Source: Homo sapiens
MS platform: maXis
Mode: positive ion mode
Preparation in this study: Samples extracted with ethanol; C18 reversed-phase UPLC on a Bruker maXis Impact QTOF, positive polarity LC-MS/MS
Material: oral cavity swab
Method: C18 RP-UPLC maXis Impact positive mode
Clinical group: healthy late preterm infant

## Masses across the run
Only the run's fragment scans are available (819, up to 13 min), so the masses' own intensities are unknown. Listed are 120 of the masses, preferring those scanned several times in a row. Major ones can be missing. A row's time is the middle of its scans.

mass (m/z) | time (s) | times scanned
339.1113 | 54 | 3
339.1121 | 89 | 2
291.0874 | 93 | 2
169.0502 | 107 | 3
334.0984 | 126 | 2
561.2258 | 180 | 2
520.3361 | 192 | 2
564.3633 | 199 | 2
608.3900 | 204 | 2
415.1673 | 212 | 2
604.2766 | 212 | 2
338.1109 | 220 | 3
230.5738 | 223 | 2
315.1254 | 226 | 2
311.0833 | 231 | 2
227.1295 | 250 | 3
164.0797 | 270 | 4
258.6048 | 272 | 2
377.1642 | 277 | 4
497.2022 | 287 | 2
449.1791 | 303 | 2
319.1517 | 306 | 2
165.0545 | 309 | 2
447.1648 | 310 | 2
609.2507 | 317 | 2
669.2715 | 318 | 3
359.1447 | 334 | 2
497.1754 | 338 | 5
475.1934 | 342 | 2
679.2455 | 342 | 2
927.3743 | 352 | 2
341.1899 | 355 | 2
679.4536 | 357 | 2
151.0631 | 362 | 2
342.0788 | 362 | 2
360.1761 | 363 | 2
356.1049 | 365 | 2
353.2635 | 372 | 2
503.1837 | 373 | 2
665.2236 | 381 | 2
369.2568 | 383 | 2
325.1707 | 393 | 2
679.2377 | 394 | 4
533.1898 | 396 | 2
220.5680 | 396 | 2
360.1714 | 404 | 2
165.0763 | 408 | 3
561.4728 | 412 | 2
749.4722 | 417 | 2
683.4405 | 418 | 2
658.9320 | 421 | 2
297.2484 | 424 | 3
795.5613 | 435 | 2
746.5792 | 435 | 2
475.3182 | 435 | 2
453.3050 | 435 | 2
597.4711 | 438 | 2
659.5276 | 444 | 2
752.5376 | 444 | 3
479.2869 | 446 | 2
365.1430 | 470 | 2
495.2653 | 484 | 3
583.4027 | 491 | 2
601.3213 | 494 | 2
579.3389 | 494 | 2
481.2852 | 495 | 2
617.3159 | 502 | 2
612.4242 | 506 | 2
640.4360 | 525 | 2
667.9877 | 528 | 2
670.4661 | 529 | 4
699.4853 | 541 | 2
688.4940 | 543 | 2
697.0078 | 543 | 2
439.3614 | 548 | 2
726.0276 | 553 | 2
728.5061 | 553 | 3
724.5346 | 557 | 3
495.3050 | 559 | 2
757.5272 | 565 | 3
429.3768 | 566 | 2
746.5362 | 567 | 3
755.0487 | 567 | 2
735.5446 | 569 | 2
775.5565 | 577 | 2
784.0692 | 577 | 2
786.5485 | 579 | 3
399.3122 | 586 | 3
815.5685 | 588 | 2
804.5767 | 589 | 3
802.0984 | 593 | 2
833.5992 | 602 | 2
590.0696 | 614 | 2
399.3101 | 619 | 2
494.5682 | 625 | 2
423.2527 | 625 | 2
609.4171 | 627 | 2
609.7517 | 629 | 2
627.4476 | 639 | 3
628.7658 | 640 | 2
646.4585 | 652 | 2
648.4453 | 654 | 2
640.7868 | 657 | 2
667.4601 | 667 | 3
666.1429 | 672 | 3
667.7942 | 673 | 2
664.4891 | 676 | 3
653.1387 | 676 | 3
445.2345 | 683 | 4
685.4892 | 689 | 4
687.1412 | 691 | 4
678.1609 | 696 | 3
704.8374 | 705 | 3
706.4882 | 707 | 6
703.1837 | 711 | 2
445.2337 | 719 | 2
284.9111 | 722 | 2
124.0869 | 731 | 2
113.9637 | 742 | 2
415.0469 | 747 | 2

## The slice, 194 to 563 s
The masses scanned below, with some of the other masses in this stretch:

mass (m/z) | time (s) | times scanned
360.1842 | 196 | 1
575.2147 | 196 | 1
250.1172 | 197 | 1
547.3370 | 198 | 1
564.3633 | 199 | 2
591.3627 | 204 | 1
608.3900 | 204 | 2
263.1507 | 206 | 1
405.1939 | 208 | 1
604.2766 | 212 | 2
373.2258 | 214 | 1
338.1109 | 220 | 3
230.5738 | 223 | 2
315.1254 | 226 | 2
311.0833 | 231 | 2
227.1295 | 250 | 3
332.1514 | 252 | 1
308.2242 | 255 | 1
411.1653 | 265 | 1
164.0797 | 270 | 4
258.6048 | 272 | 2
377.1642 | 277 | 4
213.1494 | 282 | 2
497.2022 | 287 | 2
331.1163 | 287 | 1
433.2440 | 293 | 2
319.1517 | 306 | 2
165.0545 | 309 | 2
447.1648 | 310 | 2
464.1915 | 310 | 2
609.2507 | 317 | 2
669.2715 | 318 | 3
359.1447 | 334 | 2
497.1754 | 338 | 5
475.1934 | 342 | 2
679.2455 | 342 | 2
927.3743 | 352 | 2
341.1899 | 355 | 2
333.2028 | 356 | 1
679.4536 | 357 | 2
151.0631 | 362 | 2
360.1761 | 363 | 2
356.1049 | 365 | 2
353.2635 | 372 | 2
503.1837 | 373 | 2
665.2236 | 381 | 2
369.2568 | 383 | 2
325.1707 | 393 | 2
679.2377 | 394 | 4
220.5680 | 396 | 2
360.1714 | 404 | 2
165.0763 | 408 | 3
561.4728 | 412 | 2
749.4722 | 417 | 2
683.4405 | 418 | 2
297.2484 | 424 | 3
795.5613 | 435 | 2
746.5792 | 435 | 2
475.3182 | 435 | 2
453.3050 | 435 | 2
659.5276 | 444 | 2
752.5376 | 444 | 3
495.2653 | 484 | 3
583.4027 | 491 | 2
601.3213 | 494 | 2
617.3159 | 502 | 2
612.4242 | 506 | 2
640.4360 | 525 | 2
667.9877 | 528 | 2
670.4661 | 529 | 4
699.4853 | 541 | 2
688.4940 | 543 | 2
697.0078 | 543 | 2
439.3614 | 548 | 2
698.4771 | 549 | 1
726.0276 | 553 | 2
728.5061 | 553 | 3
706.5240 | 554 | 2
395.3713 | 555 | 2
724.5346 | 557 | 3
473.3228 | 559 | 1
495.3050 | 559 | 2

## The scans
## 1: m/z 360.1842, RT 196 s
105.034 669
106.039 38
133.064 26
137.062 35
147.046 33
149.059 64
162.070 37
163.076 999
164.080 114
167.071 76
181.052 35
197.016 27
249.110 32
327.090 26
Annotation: [M+NH4]+ of C20H22O5; best candidate, uncertain: Di(propylene glycol) dibenzoate, CC(COCC(C)OC(=O)c1ccccc1)OC(=O)c1ccccc1.
Ranked candidates for C20H22O5 [M+NH4]+:
  Di(propylene glycol) dibenzoate, CC(COCC(C)OC(=O)c1ccccc1)OC(=O)c1ccccc1: 62%
  2-(2-benzoyloxypropoxy)propyl benzoate, CC(COC(=O)c1ccccc1)OCC(C)OC(=O)c1ccccc1: 14%
  2-(1-benzoyloxypropan-2-yloxy)propyl benzoate, CC(COC(=O)c1ccccc1)OC(C)COC(=O)c1ccccc1: 6%
  3-(3-benzoyloxypropoxy)propyl benzoate, O=C(OCCCOCCCOC(=O)c1ccccc1)c1ccccc1: 4%
  not listed: 14%
Annotated peaks:
  105.034 = C7H5O+
  149.059 = C9H9O2+
  163.076 = C10H11O2+
  167.071 = C9H11O3+

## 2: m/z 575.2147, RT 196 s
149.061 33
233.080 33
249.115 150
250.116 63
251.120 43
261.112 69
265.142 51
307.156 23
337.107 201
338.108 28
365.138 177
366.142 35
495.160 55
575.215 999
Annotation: Likely Lyoniside, COc1cc(C2c3c(cc(OC)c(O)c3OC)CC(CO)C2COC2OCC(O)C(O)C2O)cc(OC)c1O or a close isomer (C27H36O12, [M+Na]+).
Ranked candidates for C27H36O12 [M+Na]+:
  Lyoniside, COc1cc(C2c3c(cc(OC)c(O)c3OC)CC(CO)C2COC2OCC(O)C(O)C2O)cc(OC)c1O: 43%
  not listed: 57%
Annotated peaks:
  149.061 = C9H9O2+
  249.115 = C14H17O4+
  337.107 = C18H18NaO5+
  365.138 = C20H22NaO5+
  575.215 = C27H36NaO12+ (precursor)

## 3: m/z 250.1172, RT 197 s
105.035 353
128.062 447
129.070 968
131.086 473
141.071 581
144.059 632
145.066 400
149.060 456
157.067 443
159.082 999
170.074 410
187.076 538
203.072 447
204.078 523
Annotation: Tentative composition C14H17O4+. What was isolated is the M+1 isotope of that ion.

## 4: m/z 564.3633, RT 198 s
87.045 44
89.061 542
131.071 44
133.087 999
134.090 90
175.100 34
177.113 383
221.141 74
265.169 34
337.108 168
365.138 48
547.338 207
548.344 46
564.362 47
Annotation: dodecaethylene glycol, OCCOCCOCCOCCOCCOCCOCCOCCOCCOCCOCCOCCO; C24H50O13, [M+NH4]+. No standard was run.
Ranked candidates for C24H50O13 [M+NH4]+:
  dodecaethylene glycol, OCCOCCOCCOCCOCCOCCOCCOCCOCCOCCOCCOCCO: 95%
  not listed: 5%
Annotated peaks:
  87.045 = C4H7O2+
  89.061 = C4H9O2+
  131.071 = C6H11O3+
  133.087 = C6H13O3+
  177.113 = C8H17O4+
  221.141 = C10H21O5+
  547.338 = C24H51O13+ (loss of NH3)
  564.362 = C24H54NO13+ (precursor)

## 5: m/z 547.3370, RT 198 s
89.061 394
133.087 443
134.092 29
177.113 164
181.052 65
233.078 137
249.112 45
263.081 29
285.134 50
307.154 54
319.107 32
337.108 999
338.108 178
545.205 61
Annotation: Appears at about the same time as scan 4, and together they fit one molecule, C24H50O13, as [M+NH4]+ there and [M+H]+ here. The ion is then C24H51O13+.

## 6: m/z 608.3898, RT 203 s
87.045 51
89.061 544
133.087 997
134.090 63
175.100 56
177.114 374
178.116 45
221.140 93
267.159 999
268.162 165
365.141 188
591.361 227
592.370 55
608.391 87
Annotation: [M+NH4]+ of C26H54O14; best candidate, uncertain: HO-PEG13-OH, OCCOCCOCCOCCOCCOCCOCCOCCOCCOCCOCCOCCOCCO.
Ranked candidates for C26H54O14 [M+NH4]+:
  HO-PEG13-OH, OCCOCCOCCOCCOCCOCCOCCOCCOCCOCCOCCOCCOCCO: 62%
  not listed: 38%
Annotated peaks:
  87.045 = C4H7O2+
  89.061 = C4H9O2+
  133.087 = C6H13O3+
  177.114 = C8H17O4+
  221.140 = C10H21O5+
  267.159 = C15H23O4+
  591.361 = C26H55O14+ (loss of NH3)
  608.391 = C26H58NO14+ (precursor)

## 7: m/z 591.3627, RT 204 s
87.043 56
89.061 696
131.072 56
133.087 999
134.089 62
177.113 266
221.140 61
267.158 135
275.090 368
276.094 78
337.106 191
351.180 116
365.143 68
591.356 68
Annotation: Comes out with scan 6, and the two masses fit one molecule, C26H54O14, as [M+NH4]+ there and [M+H]+ here. Likely HO-PEG13-OH, OCCOCCOCCOCCOCCOCCOCCOCCOCCOCCOCCOCCOCCO (C26H54O14, [M+H]+). A better scan would help confirm this.
Ranked candidates for C26H54O14 [M+H]+:
  HO-PEG13-OH, OCCOCCOCCOCCOCCOCCOCCOCCOCCOCCOCCOCCOCCO: 71%
  not listed: 29%
Annotated peaks:
  87.043 = C4H7O2+
  89.061 = C4H9O2+
  131.072 = C6H11O3+
  133.087 = C6H13O3+
  177.113 = C8H17O4+
  221.140 = C10H21O5+
  267.158 = C15H23O4+
  275.090 = C15H15O5+
  591.356 = C26H55O14+ (precursor)

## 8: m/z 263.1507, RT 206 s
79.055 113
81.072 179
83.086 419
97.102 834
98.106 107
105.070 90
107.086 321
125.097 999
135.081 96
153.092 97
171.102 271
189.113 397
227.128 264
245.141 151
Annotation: Tentative: MG 9:1;O2 (C12H22O6, [M+H]+).
Annotated peaks:
  79.055 = C6H7+
  81.072 = C6H9+
  83.086 = C6H11+
  97.102 = C7H13+
  107.086 = C8H11+
  125.097 = C8H13O+
  135.081 = C9H11O+
  153.092 = C9H13O2+
  171.102 = C9H15O3+ (loss of C3H8O3)
  189.113 = C9H17O4+ (loss of C3H6O2)
  227.128 = C12H19O4+ (loss of 2 H2O)
  245.141 = C12H21O5+ (loss of H2O)

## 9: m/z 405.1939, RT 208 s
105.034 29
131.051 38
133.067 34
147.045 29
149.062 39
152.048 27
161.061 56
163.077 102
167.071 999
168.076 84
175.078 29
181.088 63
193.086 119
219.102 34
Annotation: The ion is C22H29O7+.
Annotated peaks:
  161.061 = C10H9O2+
  163.077 = C10H11O2+
  167.071 = C9H11O3+
  181.088 = C10H13O3+
  193.086 = C11H13O3+

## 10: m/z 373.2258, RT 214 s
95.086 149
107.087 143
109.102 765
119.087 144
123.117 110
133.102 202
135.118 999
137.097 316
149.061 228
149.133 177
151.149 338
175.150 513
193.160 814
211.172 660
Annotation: C19H32O7, [M+H]+, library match (level 2). SMILES CC1=C(CCC(C)OC2OC(CO)C(O)C(O)C2O)C(C)(C)CC(=O)C1 Stereochemistry is not determined.
Annotated peaks:
  95.086 = C7H11+
  107.087 = C8H11+
  109.102 = C8H13+
  119.087 = C9H11+
  123.117 = C9H15+
  133.102 = C10H13+
  135.118 = C10H15+
  137.097 = C9H13O+
  149.133 = C11H17+
  151.149 = C11H19+
  175.150 = C13H19+
  193.160 = C13H21O+
  211.172 = C13H23O2+

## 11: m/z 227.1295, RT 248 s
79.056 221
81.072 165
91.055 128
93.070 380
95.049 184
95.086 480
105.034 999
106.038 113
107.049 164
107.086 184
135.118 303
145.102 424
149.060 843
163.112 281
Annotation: Likely formula C12H18O4 ([M+H]+, ion C12H19O4+).
Annotated peaks:
  79.056 = C6H7+
  81.072 = C6H9+
  91.055 = C7H7+
  93.070 = C7H9+
  95.049 = C6H7O+
  95.086 = C7H11+
  105.034 = C7H5O+
  107.049 = C7H7O+
  107.086 = C8H11+
  135.118 = C10H15+ (loss of C2H4O4)
  145.102 = C11H13+
  149.060 = C9H9O2+
  163.112 = C11H15O+ (loss of CH2O2 + H2O)

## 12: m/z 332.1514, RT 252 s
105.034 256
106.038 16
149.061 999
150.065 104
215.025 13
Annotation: Diethylene glycol dibenzoate, O=C(OCCOCCOC(=O)c1ccccc1)c1ccccc1; C18H18O5, [M+NH4]+. No standard was run.
Ranked candidates for C18H18O5 [M+NH4]+:
  Diethylene glycol dibenzoate, O=C(OCCOCCOC(=O)c1ccccc1)c1ccccc1: 97%
  not listed: 3%
Annotated peaks:
  105.034 = C7H5O+ benzoyl
  149.061 = C9H9O2+

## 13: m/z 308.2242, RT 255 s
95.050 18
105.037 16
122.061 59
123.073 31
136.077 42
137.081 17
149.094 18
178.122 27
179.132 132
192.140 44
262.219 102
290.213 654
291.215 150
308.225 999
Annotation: Likely formula C18H29NO3 ([M+H]+, ion C18H30NO3+).
Annotated peaks:
  122.061 = C7H8NO+
  136.077 = C8H10NO+
  178.122 = C11H16NO+
  192.140 = C12H18NO+
  262.219 = C17H28NO+ (loss of CH2O2)
  290.213 = C18H28NO2+ (loss of H2O)
  308.225 = C18H30NO3+ (precursor)

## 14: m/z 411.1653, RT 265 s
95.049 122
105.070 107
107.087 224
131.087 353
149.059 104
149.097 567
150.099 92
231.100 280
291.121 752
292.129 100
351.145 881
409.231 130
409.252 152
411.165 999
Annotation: Likely formula C18H28O9 ([M+Na]+, ion C18H28NaO9+).
Annotated peaks:
  107.087 = C8H11+
  131.087 = C10H11+
  149.097 = C10H13O+
  231.100 = C12H16NaO3+
  411.165 = C18H28NaO9+ (precursor)

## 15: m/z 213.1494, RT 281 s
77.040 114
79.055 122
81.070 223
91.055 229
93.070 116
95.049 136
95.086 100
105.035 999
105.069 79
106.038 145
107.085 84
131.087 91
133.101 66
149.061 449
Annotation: The ion is C12H21O3+.
Annotated peaks:
  77.040 = C6H5+
  79.055 = C6H7+
  81.070 = C6H9+
  91.055 = C7H7+
  93.070 = C7H9+
  95.049 = C6H7O+
  95.086 = C7H11+
  105.035 = C7H5O+
  105.069 = C8H9+
  107.085 = C8H11+
  131.087 = C10H11+
  133.101 = C10H13+

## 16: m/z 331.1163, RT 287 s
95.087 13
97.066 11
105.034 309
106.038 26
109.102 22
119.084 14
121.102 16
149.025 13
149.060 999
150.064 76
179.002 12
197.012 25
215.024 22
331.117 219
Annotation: Likely formula C18H18O6 ([M+H]+, ion C18H19O6+). Likely class: Benzene and substituted derivatives.
Ranked candidates for C18H18O6 [M+H]+:
  O=C(OCCOOCCOC(=O)c1ccccc1)c1ccccc1 (in silico): 11%
  O=C(OCCOCCOC(=O)c1ccccc1O)c1ccccc1 (in silico): 4%
  not listed: 85%
Annotated peaks:
  105.034 = C7H5O+
  149.060 = C9H9O2+
  331.117 = C18H19O6+ (precursor)

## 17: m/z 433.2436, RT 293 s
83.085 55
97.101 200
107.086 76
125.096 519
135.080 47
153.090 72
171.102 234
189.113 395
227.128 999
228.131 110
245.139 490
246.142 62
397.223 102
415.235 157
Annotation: Tentative composition C21H37O9+.
Annotated peaks:
  83.085 = C6H11+
  97.101 = C7H13+
  107.086 = C8H11+
  125.096 = C8H13O+
  135.080 = C9H11O+
  153.090 = C9H13O2+
  171.102 = C9H15O3+
  189.113 = C9H17O4+
  227.128 = C12H19O4+
  245.139 = C12H21O5+
  397.223 = C21H33O7+ (loss of 2 H2O)
  415.235 = C21H35O8+ (loss of H2O)

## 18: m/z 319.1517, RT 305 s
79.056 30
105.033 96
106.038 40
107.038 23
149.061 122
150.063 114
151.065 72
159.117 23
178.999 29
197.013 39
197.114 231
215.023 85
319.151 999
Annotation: Likely formula C16H24O5 ([M+Na]+, ion C16H24NaO5+). Likely class: Benzene and substituted derivatives.
Ranked candidates for C16H24O5 [M+Na]+:
  2-[2-(2-propoxyethoxy)ethoxy]ethyl benzoate, CCCOCCOCCOCCOC(=O)c1ccccc1 (in silico): 13%
  2-[2-(2-hydroxypropoxy)propoxy]propyl benzoate, CC(O)COC(C)COC(C)COC(=O)c1ccccc1: 8%
  CC(CO)OCC(C)OCC(C)OC(=O)c1ccccc1: 6%
  2-[2-(2-propan-2-yloxyethoxy)ethoxy]ethyl benzoate, CC(C)OCCOCCOCCOC(=O)c1ccccc1: 5%
  not listed: 68%
Annotated peaks:
  79.056 = C6H7+
  149.061 = C9H9O2+
  159.117 = C12H15+
  197.114 = C9H18NaO3+
  319.151 = C16H24NaO5+ (precursor)

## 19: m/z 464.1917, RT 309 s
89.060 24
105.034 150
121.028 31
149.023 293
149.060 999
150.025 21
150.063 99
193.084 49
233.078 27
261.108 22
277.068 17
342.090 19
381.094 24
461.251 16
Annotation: Likely formula C23H26O9 ([M+NH4]+, ion C23H30NO9+). Likely class: Benzene and substituted derivatives.
Ranked candidates for C23H26O9 [M+NH4]+:
  O=C(OCCOCCOC(=O)c1ccccc1C(=O)OCCOCCO)c1ccccc1 (in silico): 23%
  not listed: 77%
Annotated peaks:
  105.034 = C7H5O+
  149.023 = C8H5O3+
  149.060 = C9H9O2+
  193.084 = C11H13O3+

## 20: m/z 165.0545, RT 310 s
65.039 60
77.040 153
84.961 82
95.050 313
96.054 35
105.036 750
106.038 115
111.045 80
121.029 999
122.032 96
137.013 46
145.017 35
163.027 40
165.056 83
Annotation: The ion is C9H9O3+.
Annotated peaks:
  65.039 = C5H5+
  77.040 = C6H5+ (loss of C3H4O3)
  95.050 = C6H7O+ (loss of C3H2O2)
  111.045 = C6H7O2+ (loss of C3H2O)
  121.029 = C7H5O2+ (loss of C2H4O)
  165.056 = C9H9O3+ (precursor)

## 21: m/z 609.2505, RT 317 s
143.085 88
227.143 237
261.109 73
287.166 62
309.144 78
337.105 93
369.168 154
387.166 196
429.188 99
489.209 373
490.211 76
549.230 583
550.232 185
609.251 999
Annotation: Likely formula C28H42O13 ([M+Na]+, ion C28H42NaO13+).
Annotated peaks:
  261.109 = C13H18NaO4+
  309.144 = C18H22NaO3+
  369.168 = C20H26NaO5+
  429.188 = C22H30NaO7+
  549.230 = C26H38NaO11+ (loss of C2H4O2)
  609.251 = C28H42NaO13+ (precursor)

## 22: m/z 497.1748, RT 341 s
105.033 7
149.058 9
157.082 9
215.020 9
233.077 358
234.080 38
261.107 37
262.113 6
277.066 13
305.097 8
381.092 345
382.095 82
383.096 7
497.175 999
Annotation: Likely formula C25H30O9 ([M+Na]+, ion C25H30NaO9+).
Annotated peaks:
  233.077 = C11H14NaO4+
  381.092 = C19H18NaO7+
  497.175 = C25H30NaO9+ (precursor)

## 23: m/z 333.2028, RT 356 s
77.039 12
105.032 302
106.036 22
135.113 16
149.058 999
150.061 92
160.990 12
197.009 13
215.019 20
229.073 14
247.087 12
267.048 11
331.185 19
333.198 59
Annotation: The ion is C18H30NaO4+. Another ion of the same compound would help confirm this.

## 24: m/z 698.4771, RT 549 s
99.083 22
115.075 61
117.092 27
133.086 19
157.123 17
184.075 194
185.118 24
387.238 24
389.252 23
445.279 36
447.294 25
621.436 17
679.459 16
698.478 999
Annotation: [M+H]+ of PC 30:4, C38H68NO8P (rule-based lipid annotation).
Annotated peaks:
  115.075 = C6H11O2+
  117.092 = C6H13O2+
  157.123 = C9H17O2+
  185.118 = C10H17O3+
  698.478 = C38H69NO8P+ (precursor)

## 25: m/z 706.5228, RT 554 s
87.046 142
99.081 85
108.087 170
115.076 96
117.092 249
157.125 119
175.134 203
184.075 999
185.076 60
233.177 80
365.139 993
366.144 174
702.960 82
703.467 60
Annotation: By mass alone: 157.125 C9H17O2+, 87.046 C4H7O2+.

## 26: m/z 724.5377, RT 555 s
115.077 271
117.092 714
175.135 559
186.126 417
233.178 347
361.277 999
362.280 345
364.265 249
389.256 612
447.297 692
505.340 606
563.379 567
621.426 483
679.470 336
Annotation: Tentative composition C41H75NO7P+. A better scan would help confirm this.
Annotated peaks:
  115.077 = C6H11O2+
  117.092 = C6H13O2+
  175.135 = C9H19O3+
  361.277 = C23H37O3+
  621.426 = C36H62O6P+
  679.470 = C39H68O7P+ (loss of C2H7N)

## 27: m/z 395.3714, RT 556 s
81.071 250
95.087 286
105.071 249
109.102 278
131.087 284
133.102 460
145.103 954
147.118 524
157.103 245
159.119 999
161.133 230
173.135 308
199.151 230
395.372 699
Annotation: Tentative composition C29H47+. A better scan would help confirm this.
Ranked candidates:
  Ikshusterol, CCC(CCC(C)C1CCC2C3C(O)C=C4CC(O)CCC4(C)C3CCC12C)C(C)C as [M+H-2H2O]+: 15%
  Stigmast-4-ene-3,6-diol, CCC(CCC(C)C1CCC2C3CC(O)C4=CC(O)CCC4(C)C3CCC12C)C(C)C as [M+H-2H2O]+: 4%
  CCC(CCC(C)C1CCC2C3C=CC4=CC=CCC4(C)C3CCC12C)C(C)C as [M+H]+: 3%
  not listed: 78%
Annotated peaks:
  81.071 = C6H9+
  95.087 = C7H11+
  105.071 = C8H9+
  109.102 = C8H13+
  131.087 = C10H11+
  133.102 = C10H13+
  145.103 = C11H13+
  147.118 = C11H15+
  157.103 = C12H13+
  159.119 = C12H15+
  161.133 = C12H17+
  173.135 = C13H17+
  199.151 = C15H19+
  395.372 = C29H47+ (precursor)

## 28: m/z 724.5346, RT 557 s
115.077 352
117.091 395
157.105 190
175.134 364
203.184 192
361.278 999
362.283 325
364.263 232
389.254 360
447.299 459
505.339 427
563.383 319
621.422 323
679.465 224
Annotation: Likely formula C41H74NO7P ([M+H]+, ion C41H75NO7P+). Likely class: Glycerophospholipids. A better scan would help confirm this.
Annotated peaks:
  115.077 = C6H11O2+
  117.091 = C6H13O2+
  175.134 = C9H19O3+
  679.465 = C39H68O7P+ (loss of C2H7N)

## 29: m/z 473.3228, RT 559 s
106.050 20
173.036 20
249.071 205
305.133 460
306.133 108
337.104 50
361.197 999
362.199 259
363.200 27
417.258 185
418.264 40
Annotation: Likely formula C29H45O3P ([M+H]+, ion C29H46O3P+).
Ranked candidates for C29H45O3P [M+H]+:
  CC(C)(C)c1ccc(OP(C)(=O)Oc2ccc(C(C)(C)C)cc2C(C)(C)C)c(C(C)(C)C)c1: 25%
  bis(2,4-ditert-butylphenyl) methyl phosphite, COP(Oc1ccc(C(C)(C)C)cc1C(C)(C)C)Oc1ccc(C(C)(C)C)cc1C(C)(C)C: 14%
  Cc1cc(C(C)(C)C)c(OP(O)Oc2ccc(C(C)(C)C)cc2C(C)(C)C)c(C(C)(C)C)c1: 11%
  not listed: 50%
Annotated peaks:
  305.133 = C17H22O3P+
  361.197 = C21H30O3P+
  417.258 = C25H38O3P+ (loss of C4H8)

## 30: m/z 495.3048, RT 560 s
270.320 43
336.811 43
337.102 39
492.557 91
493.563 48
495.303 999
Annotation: Elutes with scan 29, and the two masses fit one molecule, C29H45O3P, as [M+H]+ there and [M+Na]+ here. That would make the ion C29H45NaO3P+.

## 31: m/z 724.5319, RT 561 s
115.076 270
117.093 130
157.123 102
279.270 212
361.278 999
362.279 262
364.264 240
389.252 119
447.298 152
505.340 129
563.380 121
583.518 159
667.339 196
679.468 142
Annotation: The ion is C41H75NO7P+. Likely class: Glycerophospholipids.
Annotated peaks:
  115.076 = C6H11O2+
  117.093 = C6H13O2+
  157.123 = C9H17O2+
  279.270 = C19H35O+
  679.468 = C39H68O7P+ (loss of C2H7N)

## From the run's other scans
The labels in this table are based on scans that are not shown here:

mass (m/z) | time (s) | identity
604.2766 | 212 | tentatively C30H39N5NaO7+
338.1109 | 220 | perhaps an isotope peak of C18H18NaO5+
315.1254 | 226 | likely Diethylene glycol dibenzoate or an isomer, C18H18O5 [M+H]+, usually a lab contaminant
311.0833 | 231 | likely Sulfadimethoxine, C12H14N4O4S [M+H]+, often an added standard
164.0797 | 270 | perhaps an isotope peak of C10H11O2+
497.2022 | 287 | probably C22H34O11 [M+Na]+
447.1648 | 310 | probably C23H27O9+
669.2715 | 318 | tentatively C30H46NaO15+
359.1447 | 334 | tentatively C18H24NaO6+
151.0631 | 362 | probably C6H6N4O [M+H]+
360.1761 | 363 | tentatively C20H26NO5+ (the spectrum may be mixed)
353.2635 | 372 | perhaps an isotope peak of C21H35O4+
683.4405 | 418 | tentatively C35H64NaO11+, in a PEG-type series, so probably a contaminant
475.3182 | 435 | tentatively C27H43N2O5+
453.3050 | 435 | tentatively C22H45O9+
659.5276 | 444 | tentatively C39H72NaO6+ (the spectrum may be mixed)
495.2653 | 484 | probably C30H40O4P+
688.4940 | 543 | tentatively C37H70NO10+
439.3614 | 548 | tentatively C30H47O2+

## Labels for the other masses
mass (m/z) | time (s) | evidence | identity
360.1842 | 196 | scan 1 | tentatively Di(propylene glycol) dibenzoate, C20H22O5 [M+NH4]+, usually a lab contaminant
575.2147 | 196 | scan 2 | likely Lyoniside or an isomer, C27H36O12 [M+Na]+
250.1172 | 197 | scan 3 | perhaps an isotope peak of C14H17O4+
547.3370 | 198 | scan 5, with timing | probably [M+H]+ of the molecule that gives 564.3633 (dodecaethylene glycol), usually a lab contaminant
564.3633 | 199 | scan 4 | dodecaethylene glycol, C24H50O13 [M+NH4]+, usually a lab contaminant
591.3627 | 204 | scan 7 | likely HO-PEG13-OH, C26H54O14 [M+H]+, usually a lab contaminant
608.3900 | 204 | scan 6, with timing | probably [M+NH4]+ of the molecule that gives 591.3627 (likely HO-PEG13-OH), usually a lab contaminant
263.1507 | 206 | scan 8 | tentatively MG 9:1;O2 or an isomer, C12H22O6 [M+H]+
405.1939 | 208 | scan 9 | C22H29O7+
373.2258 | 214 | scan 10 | putatively CC1=C(CCC(C)OC2OC(CO)C(O)C(O)C2O)C(C)(C)CC(=O)C1 or an isomer, C19H32O7 [M+H]+
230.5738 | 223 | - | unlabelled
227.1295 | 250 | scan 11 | probably C12H18O4 [M+H]+
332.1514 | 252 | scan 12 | Diethylene glycol dibenzoate, C18H18O5 [M+NH4]+, usually a lab contaminant
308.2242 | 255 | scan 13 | probably C18H29NO3 [M+H]+
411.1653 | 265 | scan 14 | probably C18H28O9 [M+Na]+
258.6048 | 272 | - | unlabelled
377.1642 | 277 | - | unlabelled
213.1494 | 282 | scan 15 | C12H21O3+
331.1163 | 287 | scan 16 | probably C18H18O6 [M+H]+
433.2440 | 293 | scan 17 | tentatively C21H37O9+
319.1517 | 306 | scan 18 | probably C16H24O5 [M+Na]+
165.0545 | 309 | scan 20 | C9H9O3+
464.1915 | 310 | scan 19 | probably C23H26O9 [M+NH4]+
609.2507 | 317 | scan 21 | probably C28H42O13 [M+Na]+
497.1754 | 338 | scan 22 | probably C25H30O9 [M+Na]+
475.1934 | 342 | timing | probably [M+H]+ of the molecule that gives 497.1754 (C25H30O9)
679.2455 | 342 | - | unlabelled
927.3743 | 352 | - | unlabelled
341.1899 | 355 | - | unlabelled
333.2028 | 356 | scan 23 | probably C18H30NaO4+
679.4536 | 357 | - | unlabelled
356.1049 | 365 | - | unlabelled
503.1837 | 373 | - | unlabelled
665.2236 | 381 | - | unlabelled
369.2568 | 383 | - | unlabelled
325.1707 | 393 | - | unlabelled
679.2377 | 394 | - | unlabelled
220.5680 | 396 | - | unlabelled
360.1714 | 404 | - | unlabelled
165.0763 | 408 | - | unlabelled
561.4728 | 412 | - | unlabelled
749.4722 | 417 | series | likely an ethoxylated polymer, in a series with steps of C2H4O
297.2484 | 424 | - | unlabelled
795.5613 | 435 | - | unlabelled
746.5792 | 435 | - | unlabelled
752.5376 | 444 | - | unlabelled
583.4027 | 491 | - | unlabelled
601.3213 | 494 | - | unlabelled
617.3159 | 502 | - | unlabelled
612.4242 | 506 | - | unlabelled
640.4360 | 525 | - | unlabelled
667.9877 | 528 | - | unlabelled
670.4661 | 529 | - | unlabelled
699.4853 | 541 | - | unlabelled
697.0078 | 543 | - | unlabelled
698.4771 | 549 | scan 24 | PC 30:4, C38H68NO8P [M+H]+
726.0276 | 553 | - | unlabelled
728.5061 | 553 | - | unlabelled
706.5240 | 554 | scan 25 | unlabelled
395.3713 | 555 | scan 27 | tentatively C29H47+
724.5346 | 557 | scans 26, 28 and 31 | probably C41H74NO7P [M+H]+
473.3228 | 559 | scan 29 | probably C29H45O3P [M+H]+
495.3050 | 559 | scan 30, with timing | probably [M+Na]+ of the molecule that gives 473.3228 (C29H45O3P)

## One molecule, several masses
- At 199 s, 2 masses probably come from one molecule, dodecaethylene glycol (C24H50O13), usually a lab contaminant: 564.3633 [M+NH4]+ and 547.3370 [M+H]+.
- At 204 s, 2 masses probably come from one molecule, likely HO-PEG13-OH (C26H54O14), usually a lab contaminant: 591.3627 [M+H]+ and 608.3900 [M+NH4]+.
- At 338 s, 2 masses probably come from one molecule, C25H30O9: 497.1754 [M+Na]+ and 475.1934 [M+H]+.
- At 559 s, 2 masses probably come from one molecule, C29H45O3P: 473.3228 [M+H]+ and 495.3050 [M+Na]+.